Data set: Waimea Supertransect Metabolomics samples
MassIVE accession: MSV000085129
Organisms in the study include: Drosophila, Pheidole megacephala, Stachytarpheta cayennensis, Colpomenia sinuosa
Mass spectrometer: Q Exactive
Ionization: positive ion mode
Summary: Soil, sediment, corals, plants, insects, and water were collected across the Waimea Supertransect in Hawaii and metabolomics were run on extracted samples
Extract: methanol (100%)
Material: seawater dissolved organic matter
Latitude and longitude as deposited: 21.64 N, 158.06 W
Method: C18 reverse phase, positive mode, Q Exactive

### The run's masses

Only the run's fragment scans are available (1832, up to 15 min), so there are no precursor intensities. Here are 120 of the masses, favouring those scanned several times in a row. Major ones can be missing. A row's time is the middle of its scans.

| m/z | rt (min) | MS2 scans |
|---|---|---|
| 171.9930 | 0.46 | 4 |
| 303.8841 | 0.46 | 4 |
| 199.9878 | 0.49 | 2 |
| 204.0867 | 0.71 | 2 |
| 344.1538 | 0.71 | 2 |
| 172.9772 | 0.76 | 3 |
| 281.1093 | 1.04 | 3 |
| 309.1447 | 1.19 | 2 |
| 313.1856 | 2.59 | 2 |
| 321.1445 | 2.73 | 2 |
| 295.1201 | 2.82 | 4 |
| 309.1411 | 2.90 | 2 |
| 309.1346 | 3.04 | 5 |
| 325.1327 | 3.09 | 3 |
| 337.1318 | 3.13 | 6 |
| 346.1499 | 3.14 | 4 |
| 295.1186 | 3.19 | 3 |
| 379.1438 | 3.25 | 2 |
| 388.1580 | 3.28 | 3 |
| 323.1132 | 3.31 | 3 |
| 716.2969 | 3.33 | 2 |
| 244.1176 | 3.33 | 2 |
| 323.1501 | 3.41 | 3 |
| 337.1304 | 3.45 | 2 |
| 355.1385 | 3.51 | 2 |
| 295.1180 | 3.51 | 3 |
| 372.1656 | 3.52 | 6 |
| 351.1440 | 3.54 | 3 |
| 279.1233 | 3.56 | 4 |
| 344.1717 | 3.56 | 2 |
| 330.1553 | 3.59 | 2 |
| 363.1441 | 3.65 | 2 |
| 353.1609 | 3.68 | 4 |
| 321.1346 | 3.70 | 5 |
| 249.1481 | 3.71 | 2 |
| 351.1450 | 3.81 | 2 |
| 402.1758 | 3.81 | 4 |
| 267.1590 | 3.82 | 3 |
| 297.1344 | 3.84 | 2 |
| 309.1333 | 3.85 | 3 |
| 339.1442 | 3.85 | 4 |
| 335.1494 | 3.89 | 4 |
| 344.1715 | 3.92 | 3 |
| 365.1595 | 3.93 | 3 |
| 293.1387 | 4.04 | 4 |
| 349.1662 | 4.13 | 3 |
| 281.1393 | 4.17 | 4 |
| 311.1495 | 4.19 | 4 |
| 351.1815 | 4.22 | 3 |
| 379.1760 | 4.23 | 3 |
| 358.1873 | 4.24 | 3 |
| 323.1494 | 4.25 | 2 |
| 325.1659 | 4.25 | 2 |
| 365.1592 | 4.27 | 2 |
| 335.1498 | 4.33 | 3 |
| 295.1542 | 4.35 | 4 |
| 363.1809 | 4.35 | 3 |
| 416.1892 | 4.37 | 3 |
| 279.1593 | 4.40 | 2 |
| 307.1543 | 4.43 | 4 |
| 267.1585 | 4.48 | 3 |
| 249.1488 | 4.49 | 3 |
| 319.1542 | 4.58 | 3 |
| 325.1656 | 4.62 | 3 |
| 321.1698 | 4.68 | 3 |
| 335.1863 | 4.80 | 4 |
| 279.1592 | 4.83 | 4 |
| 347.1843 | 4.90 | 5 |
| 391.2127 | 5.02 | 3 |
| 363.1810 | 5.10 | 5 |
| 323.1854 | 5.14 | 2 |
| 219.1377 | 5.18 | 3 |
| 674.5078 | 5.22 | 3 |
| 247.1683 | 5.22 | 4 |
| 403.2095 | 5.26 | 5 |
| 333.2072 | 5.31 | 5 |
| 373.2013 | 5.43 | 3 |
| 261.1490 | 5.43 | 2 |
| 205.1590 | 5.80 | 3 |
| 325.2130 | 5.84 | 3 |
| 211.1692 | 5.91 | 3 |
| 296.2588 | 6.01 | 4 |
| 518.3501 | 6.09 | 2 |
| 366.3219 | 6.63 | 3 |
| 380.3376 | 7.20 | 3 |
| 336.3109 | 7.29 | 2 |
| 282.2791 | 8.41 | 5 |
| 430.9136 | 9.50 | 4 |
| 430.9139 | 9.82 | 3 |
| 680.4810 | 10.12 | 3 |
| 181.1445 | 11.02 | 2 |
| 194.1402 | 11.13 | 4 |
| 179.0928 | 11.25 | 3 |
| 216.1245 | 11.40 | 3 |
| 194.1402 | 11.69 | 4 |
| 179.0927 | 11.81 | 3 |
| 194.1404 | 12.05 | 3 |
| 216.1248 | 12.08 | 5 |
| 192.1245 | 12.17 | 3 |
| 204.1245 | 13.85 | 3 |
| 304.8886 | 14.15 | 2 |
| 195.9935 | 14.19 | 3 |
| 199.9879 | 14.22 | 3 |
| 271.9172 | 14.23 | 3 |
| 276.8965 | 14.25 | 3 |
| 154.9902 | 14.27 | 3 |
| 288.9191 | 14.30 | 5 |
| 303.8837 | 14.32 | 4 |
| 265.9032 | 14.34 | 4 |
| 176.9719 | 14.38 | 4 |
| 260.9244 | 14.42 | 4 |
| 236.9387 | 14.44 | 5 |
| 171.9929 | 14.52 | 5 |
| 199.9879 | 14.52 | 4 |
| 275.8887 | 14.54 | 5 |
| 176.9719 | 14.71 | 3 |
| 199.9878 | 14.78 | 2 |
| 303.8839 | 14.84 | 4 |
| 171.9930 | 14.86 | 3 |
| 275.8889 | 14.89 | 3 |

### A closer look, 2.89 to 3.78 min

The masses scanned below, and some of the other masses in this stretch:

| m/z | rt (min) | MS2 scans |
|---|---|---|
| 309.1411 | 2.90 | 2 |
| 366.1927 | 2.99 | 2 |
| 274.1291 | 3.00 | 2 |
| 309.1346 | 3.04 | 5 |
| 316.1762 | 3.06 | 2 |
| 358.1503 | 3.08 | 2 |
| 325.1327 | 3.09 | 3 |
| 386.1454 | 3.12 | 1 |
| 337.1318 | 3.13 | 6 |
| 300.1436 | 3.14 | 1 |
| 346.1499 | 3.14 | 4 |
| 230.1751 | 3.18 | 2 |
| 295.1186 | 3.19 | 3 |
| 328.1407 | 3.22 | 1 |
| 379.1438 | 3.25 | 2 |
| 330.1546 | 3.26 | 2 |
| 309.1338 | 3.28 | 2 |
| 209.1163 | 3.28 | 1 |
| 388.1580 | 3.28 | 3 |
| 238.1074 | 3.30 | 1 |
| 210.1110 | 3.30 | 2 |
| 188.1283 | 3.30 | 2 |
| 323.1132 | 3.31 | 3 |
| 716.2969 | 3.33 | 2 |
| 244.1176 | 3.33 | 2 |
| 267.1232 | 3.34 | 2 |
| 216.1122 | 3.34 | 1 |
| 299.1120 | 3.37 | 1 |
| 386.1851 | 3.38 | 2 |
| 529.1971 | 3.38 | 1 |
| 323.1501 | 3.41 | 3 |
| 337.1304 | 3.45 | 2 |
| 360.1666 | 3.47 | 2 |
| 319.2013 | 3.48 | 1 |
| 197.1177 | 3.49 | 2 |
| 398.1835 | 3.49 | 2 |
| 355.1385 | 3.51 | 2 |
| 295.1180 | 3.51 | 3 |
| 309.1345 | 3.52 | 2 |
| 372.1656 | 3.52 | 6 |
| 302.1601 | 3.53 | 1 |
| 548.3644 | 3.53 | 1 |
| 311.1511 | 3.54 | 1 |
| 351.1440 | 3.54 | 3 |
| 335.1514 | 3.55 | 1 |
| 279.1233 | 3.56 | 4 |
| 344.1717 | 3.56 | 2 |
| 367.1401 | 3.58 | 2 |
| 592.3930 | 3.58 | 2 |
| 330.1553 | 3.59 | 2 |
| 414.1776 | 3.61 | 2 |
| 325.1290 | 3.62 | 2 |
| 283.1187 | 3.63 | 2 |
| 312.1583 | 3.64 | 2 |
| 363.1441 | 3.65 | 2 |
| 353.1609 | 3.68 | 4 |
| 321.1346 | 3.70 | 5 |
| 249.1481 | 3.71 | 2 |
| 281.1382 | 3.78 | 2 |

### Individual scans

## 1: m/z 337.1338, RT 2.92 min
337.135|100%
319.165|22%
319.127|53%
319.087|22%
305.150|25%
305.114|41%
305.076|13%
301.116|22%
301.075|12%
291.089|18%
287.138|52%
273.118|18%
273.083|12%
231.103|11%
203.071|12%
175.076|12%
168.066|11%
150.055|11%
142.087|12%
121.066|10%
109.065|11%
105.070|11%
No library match. No confident formula. Precursor loses CH2O2 + H2O to 273.118. Fragments with one fitting formula: 121.066 C8H9O+, 105.070 C8H9+.

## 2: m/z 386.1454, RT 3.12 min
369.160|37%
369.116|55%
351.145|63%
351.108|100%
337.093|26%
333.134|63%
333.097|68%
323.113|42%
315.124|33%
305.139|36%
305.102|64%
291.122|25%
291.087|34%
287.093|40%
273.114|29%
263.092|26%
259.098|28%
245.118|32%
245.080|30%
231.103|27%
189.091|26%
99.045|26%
C17H24NO9+; most likely C17H20O9 as [M+NH4]+. No structure assigned.
Peak assignments: m/z 351.108 C17H19O8+ (loss of H2O + NH3); m/z 337.093 C16H17O8+; m/z 333.097 C17H17O7+ (loss of 2 H2O + NH3); m/z 323.113 C16H19O7+ (loss of CH5NO2); m/z 305.102 C16H17O6+; m/z 291.122 C16H19O5+ (loss of CH5NO4); m/z 291.087 C15H15O6+; m/z 287.093 C16H15O5+; m/z 273.114 C16H17O4+; m/z 263.092 C14H15O5+; m/z 259.098 C15H15O4+; m/z 245.118 C15H17O3+; m/z 231.103 C14H15O3+; m/z 189.091 C12H13O2+; m/z 99.045 C5H7O2+

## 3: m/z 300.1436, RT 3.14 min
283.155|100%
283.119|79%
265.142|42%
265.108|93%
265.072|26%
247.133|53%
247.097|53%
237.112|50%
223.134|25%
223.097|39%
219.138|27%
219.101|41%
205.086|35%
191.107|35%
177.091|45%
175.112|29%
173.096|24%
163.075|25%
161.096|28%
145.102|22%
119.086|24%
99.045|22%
C14H22NO6+; most likely C14H18O6 as [M+NH4]+. No structure assigned.
Peak assignments: m/z 283.119 C14H19O6+ (loss of NH3); m/z 265.108 C14H17O5+ (loss of H2O + NH3); m/z 247.097 C14H15O4+ (loss of 2 H2O + NH3); m/z 223.134 C13H19O3+ (loss of CH3NO3); m/z 223.097 C12H15O4+ (loss of C2H7NO2); m/z 219.101 C13H15O3+; m/z 205.086 C12H13O3+; m/z 191.107 C12H15O2+; m/z 177.091 C11H13O2+; m/z 175.112 C12H15O+; m/z 173.096 C12H13O+; m/z 163.075 C10H11O2+; m/z 161.096 C11H13O+; m/z 145.102 C11H13+; m/z 119.086 C9H11+; m/z 99.045 C5H7O2+

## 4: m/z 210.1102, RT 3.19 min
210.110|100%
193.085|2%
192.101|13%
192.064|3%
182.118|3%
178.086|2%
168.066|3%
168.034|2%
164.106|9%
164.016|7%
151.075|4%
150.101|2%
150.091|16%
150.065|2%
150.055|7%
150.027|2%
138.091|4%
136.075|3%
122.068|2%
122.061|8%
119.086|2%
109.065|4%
C9H17NNaO3+; most likely C9H17NO3 as [M+Na]+. No structure assigned. Class: Fatty Acyls. Another ion of the same compound would help confirm this.
Peak assignments: m/z 210.110 C9H17NNaO3+ precursor; m/z 193.085 C9H14NaO3+ (loss of NH3); m/z 164.106 C8H15NNaO+ (loss of CH2O2); m/z 151.075 C9H11O2+; m/z 150.091 C9H12NO+; m/z 138.091 C8H12NO+; m/z 136.075 C8H10NO+; m/z 122.061 C7H8NO+; m/z 119.086 C9H11+; m/z 109.065 C7H9O+

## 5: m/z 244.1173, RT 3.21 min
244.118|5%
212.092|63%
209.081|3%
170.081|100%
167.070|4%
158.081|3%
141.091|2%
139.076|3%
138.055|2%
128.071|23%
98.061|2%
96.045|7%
Composition C11H18NO5+; not identified further.
Peak assignments: m/z 244.118 C11H18NO5+ precursor; m/z 212.092 C10H14NO4+ (loss of CH4O); m/z 170.081 C8H12NO3+ (loss of C3H6O2); m/z 128.071 C6H10NO2+; m/z 96.045 C5H6NO+

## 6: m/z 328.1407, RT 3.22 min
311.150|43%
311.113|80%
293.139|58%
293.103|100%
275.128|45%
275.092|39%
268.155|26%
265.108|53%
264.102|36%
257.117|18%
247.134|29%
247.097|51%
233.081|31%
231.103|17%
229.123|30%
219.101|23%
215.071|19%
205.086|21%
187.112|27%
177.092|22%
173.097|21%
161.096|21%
Composition C15H22NO7+; not identified further.
Peak assignments: m/z 311.113 C15H19O7+ (loss of NH3); m/z 293.103 C15H17O6+ (loss of H2O + NH3); m/z 275.092 C15H15O5+ (loss of 2 H2O + NH3); m/z 265.108 C14H17O5+ (loss of CH5NO2); m/z 264.102 C14H16O5+•; m/z 247.097 C14H15O4+; m/z 233.081 C13H13O4+; m/z 231.103 C14H15O3+; m/z 219.101 C13H15O3+; m/z 215.071 C13H11O3+; m/z 205.086 C12H13O3+; m/z 187.112 C13H15O+; m/z 177.092 C11H13O2+; m/z 173.097 C12H13O+; m/z 161.096 C11H13O+

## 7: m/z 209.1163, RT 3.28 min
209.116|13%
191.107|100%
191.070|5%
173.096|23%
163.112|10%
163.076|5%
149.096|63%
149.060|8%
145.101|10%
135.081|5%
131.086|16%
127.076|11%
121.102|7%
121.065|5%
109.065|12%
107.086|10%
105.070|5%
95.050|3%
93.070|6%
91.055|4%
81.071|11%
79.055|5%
Composition C12H17O3+; not identified further.
Peak assignments: m/z 209.116 C12H17O3+ precursor; m/z 191.107 C12H15O2+ (loss of H2O); m/z 173.096 C12H13O+ (loss of 2 H2O); m/z 163.112 C11H15O+ (loss of CH2O2); m/z 163.076 C10H11O2+ (loss of C2H6O); m/z 149.096 C10H13O+ (loss of C2H4O2); m/z 149.060 C9H9O2+ (loss of C3H8O); m/z 145.101 C11H13+ (loss of CH2O2 + H2O); m/z 135.081 C9H11O+ (loss of C3H6O2); m/z 131.086 C10H11+ (loss of C2H6O3); m/z 127.076 C7H11O2+ (loss of C5H6O); m/z 121.102 C9H13+ (loss of C3H4O3); m/z 121.065 C8H9O+ (loss of C4H8O2); m/z 109.065 C7H9O+; m/z 107.086 C8H11+; m/z 105.070 C8H9+; m/z 93.070 C7H9+; m/z 91.055 C7H7+; m/z 81.071 C6H9+; m/z 79.055 C6H7+

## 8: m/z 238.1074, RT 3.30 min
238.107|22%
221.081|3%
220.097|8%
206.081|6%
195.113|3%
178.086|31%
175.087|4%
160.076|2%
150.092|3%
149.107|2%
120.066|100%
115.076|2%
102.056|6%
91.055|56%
C12H16NO4+; most likely C12H15NO4 as [M+H]+. No structure assigned.
Peak assignments: m/z 238.107 C12H16NO4+ precursor; m/z 220.097 C12H14NO3+ (loss of H2O); m/z 206.081 C11H12NO3+ (loss of CH4O); m/z 178.086 C10H12NO2+ (loss of C2H4O2); m/z 120.066 C4H10NO3+; m/z 102.056 C4H8NO2+; m/z 91.055 C7H7+

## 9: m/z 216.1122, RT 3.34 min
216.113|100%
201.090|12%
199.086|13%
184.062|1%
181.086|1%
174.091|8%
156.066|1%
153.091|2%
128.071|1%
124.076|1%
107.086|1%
Tentatively COc1ccc2c(c1)cc1n2CCN=C1N (C12H13N3O, [M+H]+).
Peak assignments: m/z 216.113 C12H14N3O+ precursor; m/z 201.090 C11H11N3O+•; m/z 199.086 C12H11N2O+ (loss of NH3); m/z 174.091 C11H12NO+ (loss of CH2N2); m/z 153.091 C7H11N3O+•; m/z 124.076 C7H10NO+ (loss of C5H4N2); m/z 107.086 C8H11+
Ranked candidates for C12H13N3O [M+H]+: COc1ccc2c(c1)cc1n2CCN=C1N: 0.57; not listed: 0.43

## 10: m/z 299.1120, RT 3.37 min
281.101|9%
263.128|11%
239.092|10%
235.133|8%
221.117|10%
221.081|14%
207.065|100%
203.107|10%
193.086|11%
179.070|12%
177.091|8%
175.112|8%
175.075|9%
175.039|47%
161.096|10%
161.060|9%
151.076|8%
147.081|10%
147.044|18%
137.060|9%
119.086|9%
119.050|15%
C14H19O7+; most likely C14H18O7 as [M+H]+. No structure assigned. Class: Cinnamic acids and derivatives.
Peak assignments: m/z 239.092 C12H15O5+ (loss of C2H4O2); m/z 221.117 C13H17O3+ (loss of CH2O4); m/z 221.081 C12H13O4+ (loss of C2H6O3); m/z 207.065 C11H11O4+ (loss of C3H8O3); m/z 203.107 C13H15O2+ (loss of CH4O5); m/z 193.086 C11H13O3+; m/z 179.070 C10H11O3+; m/z 177.091 C11H13O2+; m/z 175.112 C12H15O+; m/z 175.075 C11H11O2+; m/z 161.096 C11H13O+; m/z 161.060 C10H9O2+; m/z 151.076 C9H11O2+; m/z 147.081 C10H11O+; m/z 147.044 C9H7O2+; m/z 137.060 C8H9O2+; m/z 119.086 C9H11+; m/z 119.050 C8H7O+
Ranked candidates for C14H18O7 [M+H]+: COc1cc(C=CC(=O)OC(CO)CO)cc(OC)c1O: 0.09; COc1cc(C=CC(=O)OCC(O)CO)cc(OC)c1O (in silico): 0.03; not listed: 0.88

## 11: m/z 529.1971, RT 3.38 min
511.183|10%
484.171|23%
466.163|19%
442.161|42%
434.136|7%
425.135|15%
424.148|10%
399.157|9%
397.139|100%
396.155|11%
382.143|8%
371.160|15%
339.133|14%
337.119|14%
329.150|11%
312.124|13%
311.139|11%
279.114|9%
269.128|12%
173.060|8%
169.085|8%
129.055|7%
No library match. No confident formula.

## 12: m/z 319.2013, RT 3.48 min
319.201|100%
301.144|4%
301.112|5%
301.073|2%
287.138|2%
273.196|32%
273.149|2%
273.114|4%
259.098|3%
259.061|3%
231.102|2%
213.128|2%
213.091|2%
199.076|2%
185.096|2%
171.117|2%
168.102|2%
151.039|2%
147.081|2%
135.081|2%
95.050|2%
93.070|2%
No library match. Tentative formulas, best first: C18H27N2O3+, score 0.85. The first would be C18H26N2O3 as [M+H]+. If C18H27N2O3+: assigned product ions: 273.196 C17H25N2O+, 273.149 C17H21O3+, 231.102 C14H15O3+, 213.128 C15H17O+, 185.096 C13H13O+, 171.117 C13H15+, 168.102 C9H14NO2+, 151.039 C8H7O3+, 147.081 C10H11O+, 135.081 C9H11O+, 95.050 C6H7O+, 93.070 C7H9+. Precursor loses CH2O2 to 273.196.

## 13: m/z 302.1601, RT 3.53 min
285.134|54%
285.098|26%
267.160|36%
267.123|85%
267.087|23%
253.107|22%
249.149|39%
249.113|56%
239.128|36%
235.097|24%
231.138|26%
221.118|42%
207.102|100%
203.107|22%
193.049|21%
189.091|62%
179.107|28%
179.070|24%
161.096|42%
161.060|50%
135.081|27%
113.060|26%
C14H24NO6+; most likely C14H20O6 as [M+NH4]+. No structure assigned.
Peak assignments: m/z 285.134 C14H21O6+ (loss of NH3); m/z 267.123 C14H19O5+ (loss of H2O + NH3); m/z 253.107 C13H17O5+; m/z 249.113 C14H17O4+ (loss of 2 H2O + NH3); m/z 239.128 C13H19O4+ (loss of CH5NO2); m/z 235.097 C13H15O4+; m/z 221.118 C13H17O3+; m/z 207.102 C12H15O3+; m/z 203.107 C13H15O2+; m/z 189.091 C12H13O2+; m/z 179.107 C11H15O2+; m/z 161.096 C11H13O+; m/z 161.060 C10H9O2+; m/z 135.081 C9H11O+; m/z 113.060 C6H9O2+

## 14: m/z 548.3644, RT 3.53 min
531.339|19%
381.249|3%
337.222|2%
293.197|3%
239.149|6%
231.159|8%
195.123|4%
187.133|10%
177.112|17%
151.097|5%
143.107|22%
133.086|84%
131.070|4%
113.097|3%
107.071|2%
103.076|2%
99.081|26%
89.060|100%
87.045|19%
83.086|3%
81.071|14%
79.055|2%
C24H54NO12+; most likely C24H50O12 as [M+NH4]+. No structure assigned. Class: Organooxygen compounds.
Peak assignments: m/z 531.339 C24H51O12+ (loss of NH3); m/z 239.149 C10H23O6+; m/z 231.159 C12H23O4+; m/z 195.123 C8H19O5+; m/z 187.133 C10H19O3+; m/z 177.112 C8H17O4+; m/z 151.097 C6H15O4+; m/z 143.107 C8H15O2+; m/z 133.086 C6H13O3+; m/z 99.081 C6H11O+; m/z 89.060 C4H9O2+; m/z 87.045 C4H7O2+; m/z 81.071 C6H9+

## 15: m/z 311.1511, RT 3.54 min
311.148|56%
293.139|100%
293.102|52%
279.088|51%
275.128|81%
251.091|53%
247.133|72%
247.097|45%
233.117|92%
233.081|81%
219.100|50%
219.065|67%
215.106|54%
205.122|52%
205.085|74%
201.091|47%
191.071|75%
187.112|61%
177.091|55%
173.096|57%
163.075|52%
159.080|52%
C16H23O6+; most likely C16H22O6 as [M+H]+. No structure assigned.
Peak assignments: m/z 311.148 C16H23O6+ precursor; m/z 293.139 C16H21O5+ (loss of H2O); m/z 275.128 C16H19O4+ (loss of 2 H2O); m/z 251.091 C13H15O5+ (loss of C3H8O); m/z 247.133 C15H19O3+ (loss of CH2O2 + H2O); m/z 247.097 C14H15O4+; m/z 233.117 C14H17O3+ (loss of C2H6O3); m/z 233.081 C13H13O4+; m/z 215.106 C14H15O2+; m/z 205.122 C13H17O2+; m/z 205.085 C12H13O3+; m/z 201.091 C13H13O2+; m/z 191.071 C11H11O3+; m/z 187.112 C13H15O+; m/z 177.091 C11H13O2+; m/z 173.096 C12H13O+; m/z 163.075 C10H11O2+; m/z 159.080 C11H11O+

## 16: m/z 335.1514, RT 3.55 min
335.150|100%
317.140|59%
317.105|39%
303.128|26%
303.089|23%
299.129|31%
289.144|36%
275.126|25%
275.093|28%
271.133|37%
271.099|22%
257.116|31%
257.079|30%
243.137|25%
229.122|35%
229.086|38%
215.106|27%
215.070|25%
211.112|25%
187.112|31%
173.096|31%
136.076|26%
C18H23O6+; most likely C18H22O6 as [M+H]+. No structure assigned. A better scan would help confirm this.
Peak assignments: m/z 335.150 C18H23O6+ precursor; m/z 317.140 C18H21O5+ (loss of H2O); m/z 299.129 C18H19O4+ (loss of 2 H2O); m/z 289.144 C17H21O4+ (loss of CH2O2); m/z 275.093 C15H15O5+ (loss of C3H8O); m/z 271.133 C17H19O3+ (loss of CH2O2 + H2O); m/z 271.099 C16H15O4+; m/z 229.122 C15H17O2+; m/z 229.086 C14H13O3+; m/z 215.106 C14H15O2+; m/z 215.070 C13H11O3+; m/z 211.112 C15H15O+; m/z 187.112 C13H15O+; m/z 173.096 C12H13O+

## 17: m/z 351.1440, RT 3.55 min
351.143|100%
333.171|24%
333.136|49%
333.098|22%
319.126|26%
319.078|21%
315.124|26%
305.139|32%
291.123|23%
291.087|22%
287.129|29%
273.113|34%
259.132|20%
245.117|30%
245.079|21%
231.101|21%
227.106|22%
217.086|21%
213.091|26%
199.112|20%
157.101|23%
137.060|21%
C18H23O7+; most likely C18H22O7 as [M+H]+. No structure assigned. A better scan would help confirm this.
Peak assignments: m/z 351.143 C18H23O7+ precursor; m/z 333.136 C18H21O6+ (loss of H2O); m/z 315.124 C18H19O5+ (loss of 2 H2O); m/z 305.139 C17H21O5+ (loss of CH2O2); m/z 291.123 C16H19O5+ (loss of C2H4O2); m/z 291.087 C15H15O6+ (loss of C3H8O); m/z 287.129 C17H19O4+ (loss of CH2O2 + H2O); m/z 273.113 C16H17O4+ (loss of C2H6O3); m/z 245.117 C15H17O3+; m/z 217.086 C13H13O3+; m/z 213.091 C14H13O2+; m/z 199.112 C14H15O+; m/z 157.101 C12H13+; m/z 137.060 C8H9O2+

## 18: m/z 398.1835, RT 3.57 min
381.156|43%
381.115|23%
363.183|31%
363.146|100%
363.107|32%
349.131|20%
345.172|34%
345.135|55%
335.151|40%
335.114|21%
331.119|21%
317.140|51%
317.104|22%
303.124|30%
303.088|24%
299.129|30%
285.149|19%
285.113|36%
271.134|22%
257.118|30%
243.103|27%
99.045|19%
C19H28NO8+; most likely C19H24O8 as [M+NH4]+. No structure assigned.
Peak assignments: m/z 381.156 C19H25O8+ (loss of NH3); m/z 363.146 C19H23O7+ (loss of H2O + NH3); m/z 349.131 C18H21O7+; m/z 345.135 C19H21O6+ (loss of 2 H2O + NH3); m/z 335.151 C18H23O6+ (loss of CH5NO2); m/z 335.114 C17H19O7+; m/z 331.119 C18H19O6+; m/z 317.140 C18H21O5+; m/z 317.104 C17H17O6+; m/z 303.124 C17H19O5+; m/z 303.088 C16H15O6+; m/z 299.129 C18H19O4+; m/z 285.149 C18H21O3+; m/z 285.113 C17H17O4+; m/z 271.134 C17H19O3+; m/z 257.118 C16H17O3+; m/z 99.045 C5H7O2+

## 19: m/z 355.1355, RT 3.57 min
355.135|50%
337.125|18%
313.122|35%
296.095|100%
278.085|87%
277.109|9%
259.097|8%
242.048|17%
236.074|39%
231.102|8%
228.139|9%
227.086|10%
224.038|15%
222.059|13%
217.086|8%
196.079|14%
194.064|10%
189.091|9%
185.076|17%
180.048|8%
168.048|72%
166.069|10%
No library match. No confident formula. Precursor loses H2O to 337.125.

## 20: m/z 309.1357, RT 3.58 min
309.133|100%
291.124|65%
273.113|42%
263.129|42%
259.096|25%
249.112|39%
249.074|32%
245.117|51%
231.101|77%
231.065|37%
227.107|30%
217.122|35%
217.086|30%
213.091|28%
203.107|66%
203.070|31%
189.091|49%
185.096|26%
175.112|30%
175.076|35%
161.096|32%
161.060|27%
C16H21O6+; most likely C16H20O6 as [M+H]+. No structure assigned.
Peak assignments: m/z 309.133 C16H21O6+ precursor; m/z 291.124 C16H19O5+ (loss of H2O); m/z 273.113 C16H17O4+ (loss of 2 H2O); m/z 263.129 C15H19O4+ (loss of CH2O2); m/z 249.112 C14H17O4+ (loss of C2H4O2); m/z 245.117 C15H17O3+ (loss of CH2O2 + H2O); m/z 231.101 C14H15O3+ (loss of C2H6O3); m/z 231.065 C13H11O4+; m/z 227.107 C15H15O2+; m/z 217.086 C13H13O3+ (loss of C3H8O3); m/z 213.091 C14H13O2+; m/z 203.107 C13H15O2+; m/z 203.070 C12H11O3+; m/z 189.091 C12H13O2+; m/z 185.096 C13H13O+; m/z 175.112 C12H15O+; m/z 175.076 C11H11O2+; m/z 161.096 C11H13O+; m/z 161.060 C10H9O2+

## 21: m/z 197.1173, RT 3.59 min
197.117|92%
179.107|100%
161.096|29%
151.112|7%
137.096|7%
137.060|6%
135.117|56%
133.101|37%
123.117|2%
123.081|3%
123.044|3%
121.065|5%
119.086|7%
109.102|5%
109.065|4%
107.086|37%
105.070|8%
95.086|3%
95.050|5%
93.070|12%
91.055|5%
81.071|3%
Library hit: Loliolide; C11H16O3; [M+H]+; CC12CC(O)CC(C)(C)C1=CC(=O)O2. (Organoheterocyclic compounds > Benzofurans).
Peak assignments: m/z 197.117 C11H17O3+ precursor; m/z 179.107 C11H15O2+ (loss of H2O); m/z 161.096 C11H13O+ (loss of 2 H2O); m/z 151.112 C10H15O+ (loss of CH2O2); m/z 137.096 C9H13O+ (loss of C2H4O2); m/z 137.060 C8H9O2+ (loss of C3H8O); m/z 135.117 C10H15+ (loss of CH2O3); m/z 133.101 C10H13+ (loss of CH2O2 + H2O); m/z 123.117 C9H15+ (loss of C2H2O3); m/z 123.081 C8H11O+ (loss of C3H6O2); m/z 123.044 C7H7O2+ (loss of C4H10O); m/z 121.065 C8H9O+ (loss of C3H8O2); m/z 119.086 C9H11+ (loss of C2H6O3); m/z 109.102 C8H13+ (loss of C3H4O3); m/z 109.065 C7H9O+ (loss of C4H8O2); m/z 107.086 C8H11+ (loss of C3H6O3); m/z 105.070 C8H9+ (loss of C3H8O3); m/z 95.086 C7H11+; m/z 95.050 C6H7O+; m/z 93.070 C7H9+; m/z 91.055 C7H7+; m/z 81.071 C6H9+

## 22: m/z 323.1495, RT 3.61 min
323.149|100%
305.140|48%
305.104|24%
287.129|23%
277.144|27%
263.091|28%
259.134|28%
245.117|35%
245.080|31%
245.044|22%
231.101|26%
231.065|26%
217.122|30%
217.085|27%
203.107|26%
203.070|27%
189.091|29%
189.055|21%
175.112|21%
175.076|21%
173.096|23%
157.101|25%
C17H23O6+; most likely C17H22O6 as [M+H]+. No structure assigned.
Peak assignments: m/z 323.149 C17H23O6+ precursor; m/z 305.140 C17H21O5+ (loss of H2O); m/z 287.129 C17H19O4+ (loss of 2 H2O); m/z 277.144 C16H21O4+ (loss of CH2O2); m/z 263.091 C14H15O5+ (loss of C3H8O); m/z 259.134 C16H19O3+ (loss of CH2O2 + H2O); m/z 245.117 C15H17O3+ (loss of C2H6O3); m/z 217.122 C14H17O2+; m/z 203.107 C13H15O2+; m/z 203.070 C12H11O3+; m/z 189.091 C12H13O2+; m/z 189.055 C11H9O3+; m/z 175.112 C12H15O+; m/z 175.076 C11H11O2+; m/z 173.096 C12H13O+; m/z 157.101 C12H13+

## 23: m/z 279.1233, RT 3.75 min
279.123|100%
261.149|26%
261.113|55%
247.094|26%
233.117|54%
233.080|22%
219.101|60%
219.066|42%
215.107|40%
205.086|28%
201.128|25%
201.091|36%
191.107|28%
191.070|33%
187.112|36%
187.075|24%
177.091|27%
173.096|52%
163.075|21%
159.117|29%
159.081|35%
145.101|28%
Composition C15H19O5+; not identified further.
Peak assignments: m/z 279.123 C15H19O5+ precursor; m/z 261.113 C15H17O4+ (loss of H2O); m/z 233.117 C14H17O3+ (loss of CH2O2); m/z 233.080 C13H13O4+ (loss of C2H6O); m/z 219.101 C13H15O3+ (loss of C2H4O2); m/z 219.066 C12H11O4+ (loss of C3H8O); m/z 215.107 C14H15O2+ (loss of CH2O2 + H2O); m/z 205.086 C12H13O3+ (loss of C3H6O2); m/z 201.128 C14H17O+ (loss of CH2O4); m/z 201.091 C13H13O2+ (loss of C2H6O3); m/z 191.107 C12H15O2+ (loss of C3H4O3); m/z 191.070 C11H11O3+ (loss of C4H8O2); m/z 187.112 C13H15O+ (loss of C2H4O4); m/z 187.075 C12H11O2+ (loss of C3H8O3); m/z 177.091 C11H13O2+; m/z 173.096 C12H13O+; m/z 163.075 C10H11O2+; m/z 159.117 C12H15+; m/z 159.081 C11H11O+; m/z 145.101 C11H13+

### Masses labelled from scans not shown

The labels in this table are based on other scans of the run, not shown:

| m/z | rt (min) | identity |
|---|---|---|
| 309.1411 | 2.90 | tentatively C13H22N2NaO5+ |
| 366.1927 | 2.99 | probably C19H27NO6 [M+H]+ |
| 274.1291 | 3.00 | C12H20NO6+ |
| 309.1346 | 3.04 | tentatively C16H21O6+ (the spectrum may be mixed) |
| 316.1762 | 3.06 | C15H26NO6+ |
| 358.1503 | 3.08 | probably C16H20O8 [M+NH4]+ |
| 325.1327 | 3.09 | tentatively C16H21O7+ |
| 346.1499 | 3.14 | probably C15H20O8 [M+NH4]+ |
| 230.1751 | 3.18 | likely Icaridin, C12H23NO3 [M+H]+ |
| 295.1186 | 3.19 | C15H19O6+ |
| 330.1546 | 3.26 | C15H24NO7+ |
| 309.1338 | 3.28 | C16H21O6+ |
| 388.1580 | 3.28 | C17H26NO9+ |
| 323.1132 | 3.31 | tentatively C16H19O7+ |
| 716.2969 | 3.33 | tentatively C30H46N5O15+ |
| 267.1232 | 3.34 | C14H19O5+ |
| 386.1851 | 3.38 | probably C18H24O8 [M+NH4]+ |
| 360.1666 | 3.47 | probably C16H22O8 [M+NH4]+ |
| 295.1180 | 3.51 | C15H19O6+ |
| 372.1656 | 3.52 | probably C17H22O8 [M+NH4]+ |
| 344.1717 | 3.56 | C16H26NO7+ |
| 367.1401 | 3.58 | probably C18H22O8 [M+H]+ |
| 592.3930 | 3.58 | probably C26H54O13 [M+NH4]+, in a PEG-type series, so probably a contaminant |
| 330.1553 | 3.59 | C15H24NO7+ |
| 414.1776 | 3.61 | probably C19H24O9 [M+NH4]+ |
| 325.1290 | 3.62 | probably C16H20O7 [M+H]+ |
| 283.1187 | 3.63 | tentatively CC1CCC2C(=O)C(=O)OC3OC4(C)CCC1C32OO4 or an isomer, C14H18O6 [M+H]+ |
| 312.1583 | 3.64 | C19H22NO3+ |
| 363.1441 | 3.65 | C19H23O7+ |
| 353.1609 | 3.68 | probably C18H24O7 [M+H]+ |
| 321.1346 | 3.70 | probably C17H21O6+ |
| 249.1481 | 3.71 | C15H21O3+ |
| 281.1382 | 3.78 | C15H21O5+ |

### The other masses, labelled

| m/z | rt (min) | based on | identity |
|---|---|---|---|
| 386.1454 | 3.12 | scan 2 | probably C17H20O9 [M+NH4]+ |
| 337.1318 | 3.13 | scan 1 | unlabelled |
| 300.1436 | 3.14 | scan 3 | probably C14H18O6 [M+NH4]+ |
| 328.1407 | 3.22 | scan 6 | C15H22NO7+ |
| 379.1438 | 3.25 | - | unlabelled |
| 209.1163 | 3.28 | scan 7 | C12H17O3+ |
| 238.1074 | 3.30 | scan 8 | probably C12H15NO4 [M+H]+ |
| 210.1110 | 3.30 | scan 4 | probably C9H17NO3 [M+Na]+ |
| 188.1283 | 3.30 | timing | probably [M+H]+ of the molecule that gives 210.1110 (C9H17NO3) |
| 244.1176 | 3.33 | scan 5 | C11H18NO5+ |
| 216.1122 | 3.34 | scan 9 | tentatively COc1ccc2c(c1)cc1n2CCN=C1N, C12H13N3O [M+H]+ |
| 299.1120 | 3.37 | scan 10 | probably C14H18O7 [M+H]+ |
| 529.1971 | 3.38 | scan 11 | unlabelled |
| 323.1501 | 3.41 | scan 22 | probably C17H22O6 [M+H]+ |
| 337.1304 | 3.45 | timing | probably [M+H-H2O]+ of the molecule that gives 372.1656 (C17H22O8) |
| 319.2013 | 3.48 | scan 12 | unlabelled |
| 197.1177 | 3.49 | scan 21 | putatively Loliolide, C11H16O3 [M+H]+ |
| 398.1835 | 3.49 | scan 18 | probably C19H24O8 [M+NH4]+ |
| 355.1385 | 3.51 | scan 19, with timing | probably [M+H]+ of the molecule that gives 372.1656 (C17H22O8) |
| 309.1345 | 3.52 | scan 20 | probably C16H20O6 [M+H]+ |
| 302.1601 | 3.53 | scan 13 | probably C14H20O6 [M+NH4]+ |
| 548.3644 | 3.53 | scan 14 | probably C24H50O12 [M+NH4]+, in a PEG-type series, so probably a contaminant |
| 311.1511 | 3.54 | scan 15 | probably C16H22O6 [M+H]+ |
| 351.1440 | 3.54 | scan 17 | probably C18H22O7 [M+H]+ |
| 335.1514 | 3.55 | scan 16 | probably C18H22O6 [M+H]+ |
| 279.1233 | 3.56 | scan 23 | C15H19O5+ |

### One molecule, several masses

- At 3.30 min, 2 masses probably come from one molecule, C9H17NO3: 210.1110 [M+Na]+ and 188.1283 [M+H]+.
- At 3.52 min, 3 masses probably come from one molecule, C17H22O8: 372.1656 [M+NH4]+, 355.1385 [M+H]+ and 337.1304 [M+H-H2O]+.